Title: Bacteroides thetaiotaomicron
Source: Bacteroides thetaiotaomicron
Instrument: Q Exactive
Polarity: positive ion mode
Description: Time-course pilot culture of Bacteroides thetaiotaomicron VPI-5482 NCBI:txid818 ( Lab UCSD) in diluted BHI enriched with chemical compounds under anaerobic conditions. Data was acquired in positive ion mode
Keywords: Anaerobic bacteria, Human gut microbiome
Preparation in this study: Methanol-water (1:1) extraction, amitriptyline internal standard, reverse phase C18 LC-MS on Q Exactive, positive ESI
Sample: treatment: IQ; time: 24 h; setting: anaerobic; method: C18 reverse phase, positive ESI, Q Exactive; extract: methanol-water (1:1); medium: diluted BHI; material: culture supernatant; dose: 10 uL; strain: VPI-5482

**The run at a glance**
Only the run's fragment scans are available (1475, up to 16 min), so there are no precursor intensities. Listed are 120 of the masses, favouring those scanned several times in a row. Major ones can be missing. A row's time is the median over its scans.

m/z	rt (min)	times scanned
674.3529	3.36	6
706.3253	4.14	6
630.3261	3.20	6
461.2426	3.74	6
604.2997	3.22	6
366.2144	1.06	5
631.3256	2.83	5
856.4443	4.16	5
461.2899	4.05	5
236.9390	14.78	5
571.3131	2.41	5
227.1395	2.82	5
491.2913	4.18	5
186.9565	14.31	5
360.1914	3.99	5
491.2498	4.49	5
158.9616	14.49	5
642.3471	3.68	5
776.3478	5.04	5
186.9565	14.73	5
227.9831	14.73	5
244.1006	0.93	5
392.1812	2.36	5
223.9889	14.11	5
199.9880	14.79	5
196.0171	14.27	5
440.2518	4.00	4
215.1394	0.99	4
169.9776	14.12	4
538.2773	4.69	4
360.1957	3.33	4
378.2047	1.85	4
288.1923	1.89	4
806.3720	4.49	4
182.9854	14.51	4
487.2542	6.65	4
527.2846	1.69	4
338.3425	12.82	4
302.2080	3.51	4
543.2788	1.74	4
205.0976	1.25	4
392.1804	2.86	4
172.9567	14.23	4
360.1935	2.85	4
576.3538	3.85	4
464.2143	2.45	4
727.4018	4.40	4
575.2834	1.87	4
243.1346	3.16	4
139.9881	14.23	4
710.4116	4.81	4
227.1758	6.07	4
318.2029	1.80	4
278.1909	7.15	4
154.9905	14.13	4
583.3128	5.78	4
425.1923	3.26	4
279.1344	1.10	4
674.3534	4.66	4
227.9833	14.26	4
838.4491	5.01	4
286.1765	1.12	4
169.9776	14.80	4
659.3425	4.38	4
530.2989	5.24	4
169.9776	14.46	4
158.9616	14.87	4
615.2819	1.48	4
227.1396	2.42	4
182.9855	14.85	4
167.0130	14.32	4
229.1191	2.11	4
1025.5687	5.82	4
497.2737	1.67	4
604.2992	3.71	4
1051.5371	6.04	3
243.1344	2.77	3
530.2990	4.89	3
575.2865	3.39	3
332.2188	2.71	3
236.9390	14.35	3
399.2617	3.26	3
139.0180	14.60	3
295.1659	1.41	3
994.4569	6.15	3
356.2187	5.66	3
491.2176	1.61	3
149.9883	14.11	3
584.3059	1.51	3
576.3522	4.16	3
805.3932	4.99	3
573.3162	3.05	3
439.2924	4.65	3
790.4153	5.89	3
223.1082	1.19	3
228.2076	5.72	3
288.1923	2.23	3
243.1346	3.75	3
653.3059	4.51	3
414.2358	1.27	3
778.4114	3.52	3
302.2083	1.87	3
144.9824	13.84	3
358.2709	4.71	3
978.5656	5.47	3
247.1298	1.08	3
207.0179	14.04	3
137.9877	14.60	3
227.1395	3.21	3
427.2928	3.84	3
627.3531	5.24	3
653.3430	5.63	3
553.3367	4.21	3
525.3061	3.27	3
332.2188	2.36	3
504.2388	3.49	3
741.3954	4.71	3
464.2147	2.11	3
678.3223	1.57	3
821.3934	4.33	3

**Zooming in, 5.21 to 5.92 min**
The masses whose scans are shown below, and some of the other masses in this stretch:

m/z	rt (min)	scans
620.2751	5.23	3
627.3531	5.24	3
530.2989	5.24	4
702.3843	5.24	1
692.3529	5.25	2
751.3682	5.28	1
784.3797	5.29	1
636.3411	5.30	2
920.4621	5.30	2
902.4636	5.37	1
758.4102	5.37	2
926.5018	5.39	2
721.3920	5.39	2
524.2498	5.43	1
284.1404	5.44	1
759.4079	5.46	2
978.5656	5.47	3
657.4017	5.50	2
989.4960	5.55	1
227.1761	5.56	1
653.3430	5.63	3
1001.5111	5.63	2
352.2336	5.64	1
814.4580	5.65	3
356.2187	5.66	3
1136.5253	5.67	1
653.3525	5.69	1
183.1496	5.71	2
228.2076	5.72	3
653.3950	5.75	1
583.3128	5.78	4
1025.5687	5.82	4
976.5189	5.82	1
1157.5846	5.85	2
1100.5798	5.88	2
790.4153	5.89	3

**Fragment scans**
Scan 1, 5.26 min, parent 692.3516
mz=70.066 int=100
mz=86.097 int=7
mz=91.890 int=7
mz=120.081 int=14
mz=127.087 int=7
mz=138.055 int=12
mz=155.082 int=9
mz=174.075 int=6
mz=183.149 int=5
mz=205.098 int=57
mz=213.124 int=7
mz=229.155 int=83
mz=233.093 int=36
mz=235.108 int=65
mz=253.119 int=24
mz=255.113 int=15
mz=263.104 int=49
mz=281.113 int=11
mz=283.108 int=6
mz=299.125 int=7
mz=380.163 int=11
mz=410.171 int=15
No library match. Formula: undetermined. Fragments with one fitting formula: 155.082 C7H11N2O2+, 138.055 C7H8NO2+, 127.087 C6H11N2O+, 120.081 C8H10N+, 86.097 C5H12N+, 70.066 C4H8N+. Possible markers: 70.066 (proline immonium).

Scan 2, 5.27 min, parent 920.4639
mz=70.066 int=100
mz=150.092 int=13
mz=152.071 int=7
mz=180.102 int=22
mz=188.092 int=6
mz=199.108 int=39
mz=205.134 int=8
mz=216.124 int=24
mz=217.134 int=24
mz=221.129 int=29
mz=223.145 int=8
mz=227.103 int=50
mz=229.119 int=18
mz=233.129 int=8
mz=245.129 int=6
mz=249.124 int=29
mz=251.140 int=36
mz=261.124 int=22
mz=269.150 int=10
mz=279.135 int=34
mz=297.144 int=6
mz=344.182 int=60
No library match. Formula: undetermined. Fragments with one fitting formula: 152.071 C8H10NO2+, 150.092 C9H12NO+, 70.066 C4H8N+. Possible markers: 70.066 (proline immonium).

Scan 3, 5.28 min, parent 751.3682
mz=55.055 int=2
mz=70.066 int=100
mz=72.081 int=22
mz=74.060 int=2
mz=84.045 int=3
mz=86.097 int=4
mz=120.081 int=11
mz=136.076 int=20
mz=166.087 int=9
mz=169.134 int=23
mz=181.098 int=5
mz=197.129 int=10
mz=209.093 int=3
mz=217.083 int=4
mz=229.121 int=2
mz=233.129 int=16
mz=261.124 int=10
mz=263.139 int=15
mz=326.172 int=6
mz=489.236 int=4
Tentatively CC(C)C(NC(=O)C1CCCN1C(=O)C(N)Cc1ccc(O)cc1)C(=O)NC(CCC(=O)O)C(=O)N1CCCC1C(=O)NC(Cc1ccccc1)C(=O)O or a related isomer (C38H50N6O10, [M+H]+).
Peak assignments: m/z 326.172 C15H24N3O5+ | m/z 263.139 C14H19N2O3+ | m/z 261.124 C14H17N2O3+ | m/z 233.129 C13H17N2O2+ | m/z 197.129 C10H17N2O2+ | m/z 181.098 C9H13N2O2+ | m/z 169.134 C9H17N2O+ | m/z 166.087 C9H12NO2+ | m/z 136.076 C8H10NO+ | m/z 120.081 C8H10N+ | m/z 86.097 C5H12N+ | m/z 72.081 C4H10N+ | m/z 70.066 C4H8N+

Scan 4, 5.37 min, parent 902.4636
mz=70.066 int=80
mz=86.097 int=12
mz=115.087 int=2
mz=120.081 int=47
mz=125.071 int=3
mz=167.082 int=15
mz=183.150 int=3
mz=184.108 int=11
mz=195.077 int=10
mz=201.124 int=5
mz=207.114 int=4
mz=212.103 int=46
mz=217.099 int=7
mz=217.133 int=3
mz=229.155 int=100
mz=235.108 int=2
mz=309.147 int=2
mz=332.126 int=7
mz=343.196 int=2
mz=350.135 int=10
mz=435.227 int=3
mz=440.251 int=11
Tentatively CCC(C)C(NC(=O)C1CCCN1C(=O)C(CC(N)=O)NC(=O)C1CCCN1C(=O)C(NC(=O)C(CC(=O)O)NC(=O)C(CO)NC(=O)C(N)Cc1ccccc1)C(C)CC)C(=O)O or a related isomer (C42H63N9O13, [M+H]+).
Peak assignments: m/z 350.135 C16H20N3O6+ | m/z 332.126 C17H14N7O+ | m/z 229.155 C11H21N2O3+ | m/z 212.103 C9H14N3O3+ | m/z 207.114 C11H15N2O2+ | m/z 201.124 C9H17N2O3+ | m/z 195.077 C9H11N2O3+ | m/z 184.108 C8H14N3O2+ | m/z 167.082 C8H11N2O2+ | m/z 120.081 C8H10N+ | m/z 86.097 C5H12N+ | m/z 70.066 C4H8N+
Structure candidates for C42H63N9O13 [M+H]+, most likely first: 0.28 CCC(C)C(NC(=O)C1CCCN1C(=O)C(CC(N)=O)NC(=O)C1CCCN1C(=O)C(NC(=O)C(CC(=O)O)NC(=O)C(CO)NC(=O)C(N)Cc1ccccc1)C(C)CC)C(=O)O | 0.03 CCC(C)C(NC(=O)C(CC(=O)O)NC(=O)C(CO)NC(=O)C(N)Cc1ccccc1)C(=O)N1CCCC1C(=O)NC(CC(N)=O)C(=O)N1CCCC1C(=O)NC(CC(C)C)C(=O)O (in silico) | 0.69 other

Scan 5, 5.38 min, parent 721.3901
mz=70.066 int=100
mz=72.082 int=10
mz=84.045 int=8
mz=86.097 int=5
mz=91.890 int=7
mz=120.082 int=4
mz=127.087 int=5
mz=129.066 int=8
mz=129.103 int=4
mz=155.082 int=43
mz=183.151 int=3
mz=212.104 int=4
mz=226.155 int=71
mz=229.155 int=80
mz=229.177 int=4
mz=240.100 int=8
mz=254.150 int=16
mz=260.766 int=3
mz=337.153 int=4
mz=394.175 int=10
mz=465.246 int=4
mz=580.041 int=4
Ion formula probably C33H53N8O10+.
Peak assignments: m/z 254.150 C12H20N3O3+ | m/z 240.100 C11H10N7+ | m/z 229.177 C9H21N6O+ | m/z 229.155 C11H21N2O3+ | m/z 226.155 C11H20N3O2+ | m/z 155.082 C7H11N2O2+ | m/z 129.066 C5H9N2O2+ | m/z 127.087 C6H11N2O+ | m/z 86.097 C5H12N+ | m/z 84.045 C4H6NO+ | m/z 72.082 C4H10N+ | m/z 70.066 C4H8N+

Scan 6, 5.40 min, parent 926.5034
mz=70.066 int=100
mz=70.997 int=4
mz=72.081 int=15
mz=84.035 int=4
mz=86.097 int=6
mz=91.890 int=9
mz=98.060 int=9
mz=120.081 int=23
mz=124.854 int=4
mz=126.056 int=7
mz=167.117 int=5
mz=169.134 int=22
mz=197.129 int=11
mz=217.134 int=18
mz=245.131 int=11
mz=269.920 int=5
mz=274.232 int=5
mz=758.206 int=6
Tentatively CCC(C)C(NC(=O)C(Cc1ccccc1)NC(=O)C1CCCN1C(=O)C1CCCN1C(=O)C(N)C(C)C)C(=O)NC(CCC(N)=O)C(=O)N1CCCC1C(=O)NC(CCC(=O)O)C(=O)O or a related isomer (C45H67N9O12, [M+H]+).
Peak assignments: m/z 217.134 C13H17N2O+ | m/z 197.129 C10H17N2O2+ | m/z 169.134 C9H17N2O+ | m/z 167.117 C9H15N2O+ | m/z 126.056 C6H8NO2+ | m/z 120.081 C8H10N+ | m/z 98.060 C5H8NO+ | m/z 86.097 C5H12N+ | m/z 72.081 C4H10N+ | m/z 70.066 C4H8N+
Structure candidates for C45H67N9O12 [M+H]+, most likely first: 0.15 CCC(C)C(NC(=O)C(Cc1ccccc1)NC(=O)C1CCCN1C(=O)C1CCCN1C(=O)C(N)C(C)C)C(=O)NC(CCC(N)=O)C(=O)N1CCCC1C(=O)NC(CCC(=O)O)C(=O)O | 0.04 CC(C)CC(NC(=O)C(Cc1ccccc1)NC(=O)C1CCCN1C(=O)C1CCCN1C(=O)C(N)C(C)C)C(=O)NC(CCC(N)=O)C(=O)N1CCCC1C(=O)NC(CCC(=O)O)C(=O)O (in silico) | 0.81 other

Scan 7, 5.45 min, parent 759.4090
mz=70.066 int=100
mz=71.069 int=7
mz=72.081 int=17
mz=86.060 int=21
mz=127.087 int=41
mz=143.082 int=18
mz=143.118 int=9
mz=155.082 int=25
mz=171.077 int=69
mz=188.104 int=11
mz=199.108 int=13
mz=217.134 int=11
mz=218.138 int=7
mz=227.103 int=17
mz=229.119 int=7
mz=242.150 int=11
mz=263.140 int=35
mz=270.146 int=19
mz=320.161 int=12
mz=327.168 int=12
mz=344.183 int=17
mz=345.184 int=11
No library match. Formula: undetermined. Fragments with one fitting formula: 171.077 C7H11N2O3+, 155.082 C7H11N2O2+, 143.118 C7H15N2O+, 143.082 C6H11N2O2+, 127.087 C6H11N2O+, 86.060 C4H8NO+, 72.081 C4H10N+, 70.066 C4H8N+. Possible markers: 70.066 (proline immonium).

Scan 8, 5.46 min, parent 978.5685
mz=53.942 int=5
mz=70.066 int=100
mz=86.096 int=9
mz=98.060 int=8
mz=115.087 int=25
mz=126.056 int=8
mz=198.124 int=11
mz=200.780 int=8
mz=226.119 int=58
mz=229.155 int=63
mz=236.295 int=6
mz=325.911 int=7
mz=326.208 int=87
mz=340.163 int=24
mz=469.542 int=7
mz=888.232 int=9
Ion formula probably C45H76N11O13+.
Peak assignments: m/z 326.208 C16H28N3O4+ | m/z 229.155 C11H21N2O3+ | m/z 226.119 C10H16N3O3+ | m/z 198.124 C9H16N3O2+ | m/z 126.056 C6H8NO2+ | m/z 115.087 C5H11N2O+ | m/z 98.060 C5H8NO+ | m/z 86.096 C5H12N+ | m/z 70.066 C4H8N+

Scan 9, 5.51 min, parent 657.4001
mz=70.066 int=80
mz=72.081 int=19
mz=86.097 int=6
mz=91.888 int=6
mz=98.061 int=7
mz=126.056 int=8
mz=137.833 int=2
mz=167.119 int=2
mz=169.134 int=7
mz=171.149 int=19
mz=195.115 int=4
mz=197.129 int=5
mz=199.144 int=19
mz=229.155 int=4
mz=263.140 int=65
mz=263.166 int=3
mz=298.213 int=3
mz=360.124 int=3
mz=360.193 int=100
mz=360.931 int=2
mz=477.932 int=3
Tentatively CC(C)C(N)C(=O)NC(C(=O)NC(C(=O)N1CCCC1C(=O)N1CCCC1C(=O)NC(Cc1ccccc1)C(=O)O)C(C)C)C(C)C or a related isomer (C34H52N6O7, [M+H]+).
Peak assignments: m/z 360.193 C19H26N3O4+ | m/z 263.140 C14H19N2O3+ | m/z 229.155 C11H21N2O3+ | m/z 199.144 C10H19N2O2+ | m/z 197.129 C10H17N2O2+ | m/z 171.149 C9H19N2O+ | m/z 169.134 C9H17N2O+ | m/z 126.056 C6H8NO2+ | m/z 98.061 C5H8NO+ | m/z 86.097 C5H12N+ | m/z 72.081 C4H10N+ | m/z 70.066 C4H8N+

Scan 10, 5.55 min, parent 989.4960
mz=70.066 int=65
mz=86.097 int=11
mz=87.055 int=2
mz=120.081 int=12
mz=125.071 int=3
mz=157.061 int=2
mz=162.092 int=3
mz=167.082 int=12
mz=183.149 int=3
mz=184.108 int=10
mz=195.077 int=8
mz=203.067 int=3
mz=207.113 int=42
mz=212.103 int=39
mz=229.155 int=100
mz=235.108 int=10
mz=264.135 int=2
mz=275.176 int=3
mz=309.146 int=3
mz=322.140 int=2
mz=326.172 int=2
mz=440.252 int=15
Ion formula probably C45H69N10O15+.
Peak assignments: m/z 235.108 C12H15N2O3+ | m/z 229.155 C11H21N2O3+ | m/z 212.103 C9H14N3O3+ | m/z 207.113 C11H15N2O2+ | m/z 195.077 C9H11N2O3+ | m/z 184.108 C8H14N3O2+ | m/z 167.082 C8H11N2O2+ | m/z 120.081 C8H10N+ | m/z 86.097 C5H12N+ | m/z 70.066 C4H8N+

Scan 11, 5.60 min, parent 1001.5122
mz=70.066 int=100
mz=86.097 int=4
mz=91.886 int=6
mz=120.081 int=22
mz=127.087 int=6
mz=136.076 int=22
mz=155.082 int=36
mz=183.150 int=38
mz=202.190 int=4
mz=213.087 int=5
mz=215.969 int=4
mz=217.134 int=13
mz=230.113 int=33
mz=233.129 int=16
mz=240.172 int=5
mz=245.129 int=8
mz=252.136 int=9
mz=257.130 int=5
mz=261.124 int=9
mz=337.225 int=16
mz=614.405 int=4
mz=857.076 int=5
Tentatively CCC(C)C(NC(=O)C1CCCN1C(=O)CNC(=O)C1CCCN1C(=O)C(Cc1ccccc1)NC(=O)C1CCCN1C(=O)C(N)Cc1ccc(O)cc1)C(=O)N1CCCC1C(=O)NC(CC(N)=O)C(=O)O or a related isomer (C50H68N10O12, [M+H]+).
Peak assignments: m/z 337.225 C17H29N4O3+ | m/z 261.124 C14H17N2O3+ | m/z 245.129 C14H17N2O2+ | m/z 233.129 C13H17N2O2+ | m/z 230.113 C9H16N3O4+ | m/z 217.134 C13H17N2O+ | m/z 213.087 C9H13N2O4+ | m/z 183.150 C10H19N2O+ | m/z 155.082 C7H11N2O2+ | m/z 136.076 C8H10NO+ | m/z 127.087 C6H11N2O+ | m/z 120.081 C8H10N+ | m/z 86.097 C5H12N+ | m/z 70.066 C4H8N+
Structure candidates for C50H68N10O12 [M+H]+, most likely first: 0.41 CCC(C)C(NC(=O)C1CCCN1C(=O)CNC(=O)C1CCCN1C(=O)C(Cc1ccccc1)NC(=O)C1CCCN1C(=O)C(N)Cc1ccc(O)cc1)C(=O)N1CCCC1C(=O)NC(CC(N)=O)C(=O)O | 0.59 other

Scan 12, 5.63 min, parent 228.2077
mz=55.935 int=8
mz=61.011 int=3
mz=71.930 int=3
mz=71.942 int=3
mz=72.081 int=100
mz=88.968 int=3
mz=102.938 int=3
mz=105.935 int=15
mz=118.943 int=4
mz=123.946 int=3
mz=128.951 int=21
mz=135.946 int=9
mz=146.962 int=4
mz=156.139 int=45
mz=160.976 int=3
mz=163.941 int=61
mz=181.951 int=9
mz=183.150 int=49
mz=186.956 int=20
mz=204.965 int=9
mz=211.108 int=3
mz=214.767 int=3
Ion formula probably C12H26N3O+. This scan alone may not settle the call.
Peak assignments: m/z 183.150 C10H19N2O+ loss of C2H7N | m/z 156.139 C9H18NO+ loss of C3H8N2 | m/z 72.081 C4H10N+

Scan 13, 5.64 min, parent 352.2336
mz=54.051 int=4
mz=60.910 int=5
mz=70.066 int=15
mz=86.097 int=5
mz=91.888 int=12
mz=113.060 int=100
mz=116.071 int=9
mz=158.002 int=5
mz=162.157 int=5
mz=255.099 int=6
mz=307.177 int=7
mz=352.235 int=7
Ion C16H34NO7+, likely [M+NH4]+ of C16H30O7; structure open.
Peak assignments: m/z 352.235 C16H34NO7+ (precursor) | m/z 113.060 C6H9O2+
Structure candidates for C16H30O7 [M+NH4]+, most likely first: 0.50 C=C(C)C(=O)OCCOCCOCCOCCOCCOCC | 0.50 other

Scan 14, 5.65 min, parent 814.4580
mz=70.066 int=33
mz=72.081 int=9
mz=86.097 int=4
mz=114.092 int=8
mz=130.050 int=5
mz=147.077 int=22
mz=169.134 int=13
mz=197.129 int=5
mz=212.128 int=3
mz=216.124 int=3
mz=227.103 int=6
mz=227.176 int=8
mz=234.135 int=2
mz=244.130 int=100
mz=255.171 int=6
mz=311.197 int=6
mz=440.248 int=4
Ion formula probably C37H64N7O13+.
Peak assignments: m/z 311.197 C16H27N2O4+ | m/z 255.171 C13H23N2O3+ | m/z 244.130 C10H18N3O4+ | m/z 227.176 C12H23N2O2+ | m/z 227.103 C10H15N2O4+ | m/z 197.129 C10H17N2O2+ | m/z 169.134 C9H17N2O+ | m/z 147.077 C5H11N2O3+ | m/z 130.050 C5H8NO3+ | m/z 114.092 C6H12NO+ | m/z 72.081 C4H10N+ | m/z 70.066 C4H8N+

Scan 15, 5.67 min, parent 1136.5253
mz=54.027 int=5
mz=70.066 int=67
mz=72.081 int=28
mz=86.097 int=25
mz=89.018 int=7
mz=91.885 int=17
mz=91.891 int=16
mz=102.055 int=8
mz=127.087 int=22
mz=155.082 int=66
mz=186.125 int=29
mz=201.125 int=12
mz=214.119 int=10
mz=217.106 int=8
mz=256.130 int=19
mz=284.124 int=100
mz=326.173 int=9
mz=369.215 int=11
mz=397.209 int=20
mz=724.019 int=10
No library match. Formula: undetermined. Fragments with one fitting formula: 155.082 C7H11N2O2+, 127.087 C6H11N2O+, 102.055 C4H8NO2+, 86.097 C5H12N+, 72.081 C4H10N+, 70.066 C4H8N+. Possible markers: 86.097 (leucine or isoleucine immonium), 70.066 (proline immonium).

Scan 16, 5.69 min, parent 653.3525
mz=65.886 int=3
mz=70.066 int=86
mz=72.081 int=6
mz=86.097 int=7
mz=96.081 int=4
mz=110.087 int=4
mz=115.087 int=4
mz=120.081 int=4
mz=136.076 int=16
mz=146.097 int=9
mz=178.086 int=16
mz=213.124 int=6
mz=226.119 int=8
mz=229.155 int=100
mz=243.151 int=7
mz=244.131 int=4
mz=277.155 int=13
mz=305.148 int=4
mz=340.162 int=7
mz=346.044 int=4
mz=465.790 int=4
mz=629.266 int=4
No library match. Formula: undetermined. Fragments with one fitting formula: 146.097 C10H12N+, 136.076 C8H10NO+, 86.097 C5H12N+, 72.081 C4H10N+, 70.066 C4H8N+. Possible markers: 136.076 (tyrosine immonium), 70.066 (proline immonium).

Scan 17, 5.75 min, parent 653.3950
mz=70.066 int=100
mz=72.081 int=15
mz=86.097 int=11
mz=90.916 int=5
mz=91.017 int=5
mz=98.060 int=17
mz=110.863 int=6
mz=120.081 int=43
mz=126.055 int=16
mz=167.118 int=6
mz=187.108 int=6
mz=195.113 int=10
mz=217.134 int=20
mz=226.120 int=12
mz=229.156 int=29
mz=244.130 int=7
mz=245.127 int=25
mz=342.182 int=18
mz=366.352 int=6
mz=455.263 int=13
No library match. Formula: undetermined. Fragments with one fitting formula: 126.055 C6H8NO2+, 120.081 C8H10N+, 98.060 C5H8NO+, 86.097 C5H12N+, 72.081 C4H10N+, 70.066 C4H8N+. Possible markers: 120.081 (phenylalanine immonium), 70.066 (proline immonium).

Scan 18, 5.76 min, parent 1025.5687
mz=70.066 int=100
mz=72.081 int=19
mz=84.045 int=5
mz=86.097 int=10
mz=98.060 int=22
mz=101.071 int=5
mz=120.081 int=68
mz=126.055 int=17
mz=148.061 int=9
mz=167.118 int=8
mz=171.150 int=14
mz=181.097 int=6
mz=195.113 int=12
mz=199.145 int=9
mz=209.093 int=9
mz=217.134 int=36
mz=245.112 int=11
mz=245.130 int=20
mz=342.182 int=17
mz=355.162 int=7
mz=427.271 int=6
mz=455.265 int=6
Ion formula probably C50H77N10O13+.
Peak assignments: m/z 342.182 C19H24N3O3+ | m/z 245.130 C14H17N2O2+ | m/z 217.134 C13H17N2O+ | m/z 209.093 C10H13N2O3+ | m/z 199.145 C10H19N2O2+ | m/z 195.113 C10H15N2O2+ | m/z 181.097 C9H13N2O2+ | m/z 171.150 C9H19N2O+ | m/z 167.118 C9H15N2O+ | m/z 148.061 C5H10NO4+ | m/z 126.055 C6H8NO2+ | m/z 120.081 C8H10N+ | m/z 101.071 C4H9N2O+ | m/z 98.060 C5H8NO+ | m/z 86.097 C5H12N+ | m/z 84.045 C4H6NO+ | m/z 72.081 C4H10N+ | m/z 70.066 C4H8N+

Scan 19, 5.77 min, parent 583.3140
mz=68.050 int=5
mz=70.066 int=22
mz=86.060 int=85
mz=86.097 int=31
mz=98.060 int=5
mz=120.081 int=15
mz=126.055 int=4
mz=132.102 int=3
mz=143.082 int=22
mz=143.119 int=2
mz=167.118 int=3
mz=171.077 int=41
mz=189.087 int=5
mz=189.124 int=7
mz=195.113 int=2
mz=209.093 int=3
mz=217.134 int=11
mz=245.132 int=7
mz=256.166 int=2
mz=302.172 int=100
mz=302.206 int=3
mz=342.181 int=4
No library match. Tentative formulas, best first: C31H43N4O7+, score 0.16. Fragments with one fitting formula: 171.077 C7H11N2O3+, 143.082 C6H11N2O2+, 120.081 C8H10N+, 98.060 C5H8NO+, 86.097 C5H12N+, 86.060 C4H8NO+, 70.066 C4H8N+, 68.050 C4H6N+. Possible markers: 86.097 (leucine or isoleucine immonium), 70.066 (proline immonium).

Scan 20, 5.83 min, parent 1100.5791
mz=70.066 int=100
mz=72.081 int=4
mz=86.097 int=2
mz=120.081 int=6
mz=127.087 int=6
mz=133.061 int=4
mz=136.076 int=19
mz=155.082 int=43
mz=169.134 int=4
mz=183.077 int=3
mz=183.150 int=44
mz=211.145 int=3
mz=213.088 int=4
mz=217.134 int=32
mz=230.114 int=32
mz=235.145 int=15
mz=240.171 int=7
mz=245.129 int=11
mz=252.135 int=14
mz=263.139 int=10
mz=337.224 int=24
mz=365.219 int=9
Tentatively CCC(C)C(NC(=O)C1CCCN1C(=O)CNC(=O)C1CCCN1C(=O)C(Cc1ccccc1)NC(=O)C1CCCN1C(=O)C(Cc1ccc(O)cc1)NC(=O)C(N)C(C)C)C(=O)N1CCCC1C(=O)NC(CC(N)=O)C(=O)O or a related isomer (C55H77N11O13, [M+H]+). Likely class: Carboxylic acids and derivatives.
Peak assignments: m/z 337.224 C17H29N4O3+ | m/z 263.139 C14H19N2O3+ | m/z 252.135 C12H18N3O3+ | m/z 245.129 C14H17N2O2+ | m/z 240.171 C12H22N3O2+ | m/z 235.145 C13H19N2O2+ | m/z 230.114 C9H16N3O4+ | m/z 217.134 C13H17N2O+ | m/z 213.088 C9H13N2O4+ | m/z 183.150 C10H19N2O+ | m/z 155.082 C7H11N2O2+ | m/z 136.076 C8H10NO+ | m/z 127.087 C6H11N2O+ | m/z 120.081 C8H10N+ | m/z 72.081 C4H10N+ | m/z 70.066 C4H8N+

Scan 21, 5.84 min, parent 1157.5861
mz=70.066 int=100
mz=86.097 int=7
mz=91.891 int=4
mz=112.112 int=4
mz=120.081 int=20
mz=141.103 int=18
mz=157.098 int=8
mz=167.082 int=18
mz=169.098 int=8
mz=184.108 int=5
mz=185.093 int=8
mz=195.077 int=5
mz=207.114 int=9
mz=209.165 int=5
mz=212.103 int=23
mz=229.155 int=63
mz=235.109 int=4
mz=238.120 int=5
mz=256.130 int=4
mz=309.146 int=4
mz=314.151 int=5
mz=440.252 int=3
Ion formula probably C53H81N12O17+.
Peak assignments: m/z 314.151 C17H20N3O3+ | m/z 238.120 C11H16N3O3+ | m/z 229.155 C11H21N2O3+ | m/z 212.103 C9H14N3O3+ | m/z 209.165 C12H21N2O+ | m/z 207.114 C11H15N2O2+ | m/z 195.077 C9H11N2O3+ | m/z 185.093 C8H13N2O3+ | m/z 184.108 C8H14N3O2+ | m/z 169.098 C8H13N2O2+ | m/z 167.082 C8H11N2O2+ | m/z 157.098 C7H13N2O2+ | m/z 141.103 C7H13N2O+ | m/z 120.081 C8H10N+ | m/z 112.112 C7H14N+ | m/z 86.097 C5H12N+ | m/z 70.066 C4H8N+

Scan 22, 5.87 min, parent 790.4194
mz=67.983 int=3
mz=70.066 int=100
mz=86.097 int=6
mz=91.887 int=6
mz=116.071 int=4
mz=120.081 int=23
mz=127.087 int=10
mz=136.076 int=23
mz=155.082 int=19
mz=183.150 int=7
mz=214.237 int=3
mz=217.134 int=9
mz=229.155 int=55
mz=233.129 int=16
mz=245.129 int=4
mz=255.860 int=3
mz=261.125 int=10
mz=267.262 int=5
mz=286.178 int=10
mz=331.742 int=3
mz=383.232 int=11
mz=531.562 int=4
Tentatively CCC(C)C(NC(=O)C1CCCN1C(=O)CNC(=O)C1CCCN1C(=O)C(Cc1ccccc1)NC(=O)C1CCCN1C(=O)C(N)Cc1ccc(O)cc1)C(=O)O or a related isomer (C41H55N7O9, [M+H]+).
Peak assignments: m/z 245.129 C14H17N2O2+ | m/z 233.129 C13H17N2O2+ | m/z 229.155 C11H21N2O3+ | m/z 217.134 C13H17N2O+ | m/z 183.150 C10H19N2O+ | m/z 155.082 C7H11N2O2+ | m/z 136.076 C8H10NO+ | m/z 127.087 C6H11N2O+ | m/z 120.081 C8H10N+ | m/z 116.071 C5H10NO2+ | m/z 86.097 C5H12N+ | m/z 70.066 C4H8N+

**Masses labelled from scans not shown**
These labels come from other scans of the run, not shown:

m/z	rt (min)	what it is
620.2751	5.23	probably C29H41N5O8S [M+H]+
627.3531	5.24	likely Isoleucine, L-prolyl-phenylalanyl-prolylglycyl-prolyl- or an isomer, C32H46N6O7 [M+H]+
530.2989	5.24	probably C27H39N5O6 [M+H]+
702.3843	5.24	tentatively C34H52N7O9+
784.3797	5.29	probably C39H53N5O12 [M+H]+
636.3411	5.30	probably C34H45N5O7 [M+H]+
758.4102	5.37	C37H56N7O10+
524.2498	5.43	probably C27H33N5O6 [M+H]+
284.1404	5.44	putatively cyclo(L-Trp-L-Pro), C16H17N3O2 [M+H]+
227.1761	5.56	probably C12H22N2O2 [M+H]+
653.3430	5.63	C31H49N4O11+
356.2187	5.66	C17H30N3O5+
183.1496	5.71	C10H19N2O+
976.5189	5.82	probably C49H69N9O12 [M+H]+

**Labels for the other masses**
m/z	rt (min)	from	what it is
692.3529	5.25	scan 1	unlabelled
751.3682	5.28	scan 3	tentatively CC(C)C(NC(=O)C1CCCN1C(=O)C(N)Cc1ccc(O)cc1)C(=O)NC(CCC(=O)O)C(=O)N1CCCC1C(=O)NC(Cc1ccccc1)C(=O)O or an isomer, C38H50N6O10 [M+H]+
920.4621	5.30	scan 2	unlabelled
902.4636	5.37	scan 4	tentatively CCC(C)C(NC(=O)C1CCCN1C(=O)C(CC(N)=O)NC(=O)C1CCCN1C(=O)C(NC(=O)C(CC(=O)O)NC(=O)C(CO)NC(=O)C(N)Cc1ccccc1)C(C)CC)C(=O)O or an isomer, C42H63N9O13 [M+H]+
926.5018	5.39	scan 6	tentatively CCC(C)C(NC(=O)C(Cc1ccccc1)NC(=O)C1CCCN1C(=O)C1CCCN1C(=O)C(N)C(C)C)C(=O)NC(CCC(N)=O)C(=O)N1CCCC1C(=O)NC(CCC(=O)O)C(=O)O or an isomer, C45H67N9O12 [M+H]+
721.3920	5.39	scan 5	tentatively C33H53N8O10+
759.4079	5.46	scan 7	unlabelled
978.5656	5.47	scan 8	tentatively C45H76N11O13+
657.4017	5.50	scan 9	tentatively CC(C)C(N)C(=O)NC(C(=O)NC(C(=O)N1CCCC1C(=O)N1CCCC1C(=O)NC(Cc1ccccc1)C(=O)O)C(C)C)C(C)C or an isomer, C34H52N6O7 [M+H]+
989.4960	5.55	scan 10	tentatively C45H69N10O15+
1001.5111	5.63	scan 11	tentatively CCC(C)C(NC(=O)C1CCCN1C(=O)CNC(=O)C1CCCN1C(=O)C(Cc1ccccc1)NC(=O)C1CCCN1C(=O)C(N)Cc1ccc(O)cc1)C(=O)N1CCCC1C(=O)NC(CC(N)=O)C(=O)O or an isomer, C50H68N10O12 [M+H]+
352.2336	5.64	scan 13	probably C16H30O7 [M+NH4]+
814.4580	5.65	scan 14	tentatively C37H64N7O13+
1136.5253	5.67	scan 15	unlabelled
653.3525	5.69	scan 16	unlabelled
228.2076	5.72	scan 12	tentatively C12H26N3O+
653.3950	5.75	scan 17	unlabelled
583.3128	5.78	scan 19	unlabelled
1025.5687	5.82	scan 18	tentatively C50H77N10O13+
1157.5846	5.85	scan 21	tentatively C53H81N12O17+
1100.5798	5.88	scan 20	tentatively CCC(C)C(NC(=O)C1CCCN1C(=O)CNC(=O)C1CCCN1C(=O)C(Cc1ccccc1)NC(=O)C1CCCN1C(=O)C(Cc1ccc(O)cc1)NC(=O)C(N)C(C)C)C(=O)N1CCCC1C(=O)NC(CC(N)=O)C(=O)O or an isomer, C55H77N11O13 [M+H]+
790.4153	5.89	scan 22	tentatively CCC(C)C(NC(=O)C1CCCN1C(=O)CNC(=O)C1CCCN1C(=O)C(Cc1ccccc1)NC(=O)C1CCCN1C(=O)C(N)Cc1ccc(O)cc1)C(=O)O or an isomer, C41H55N7O9 [M+H]+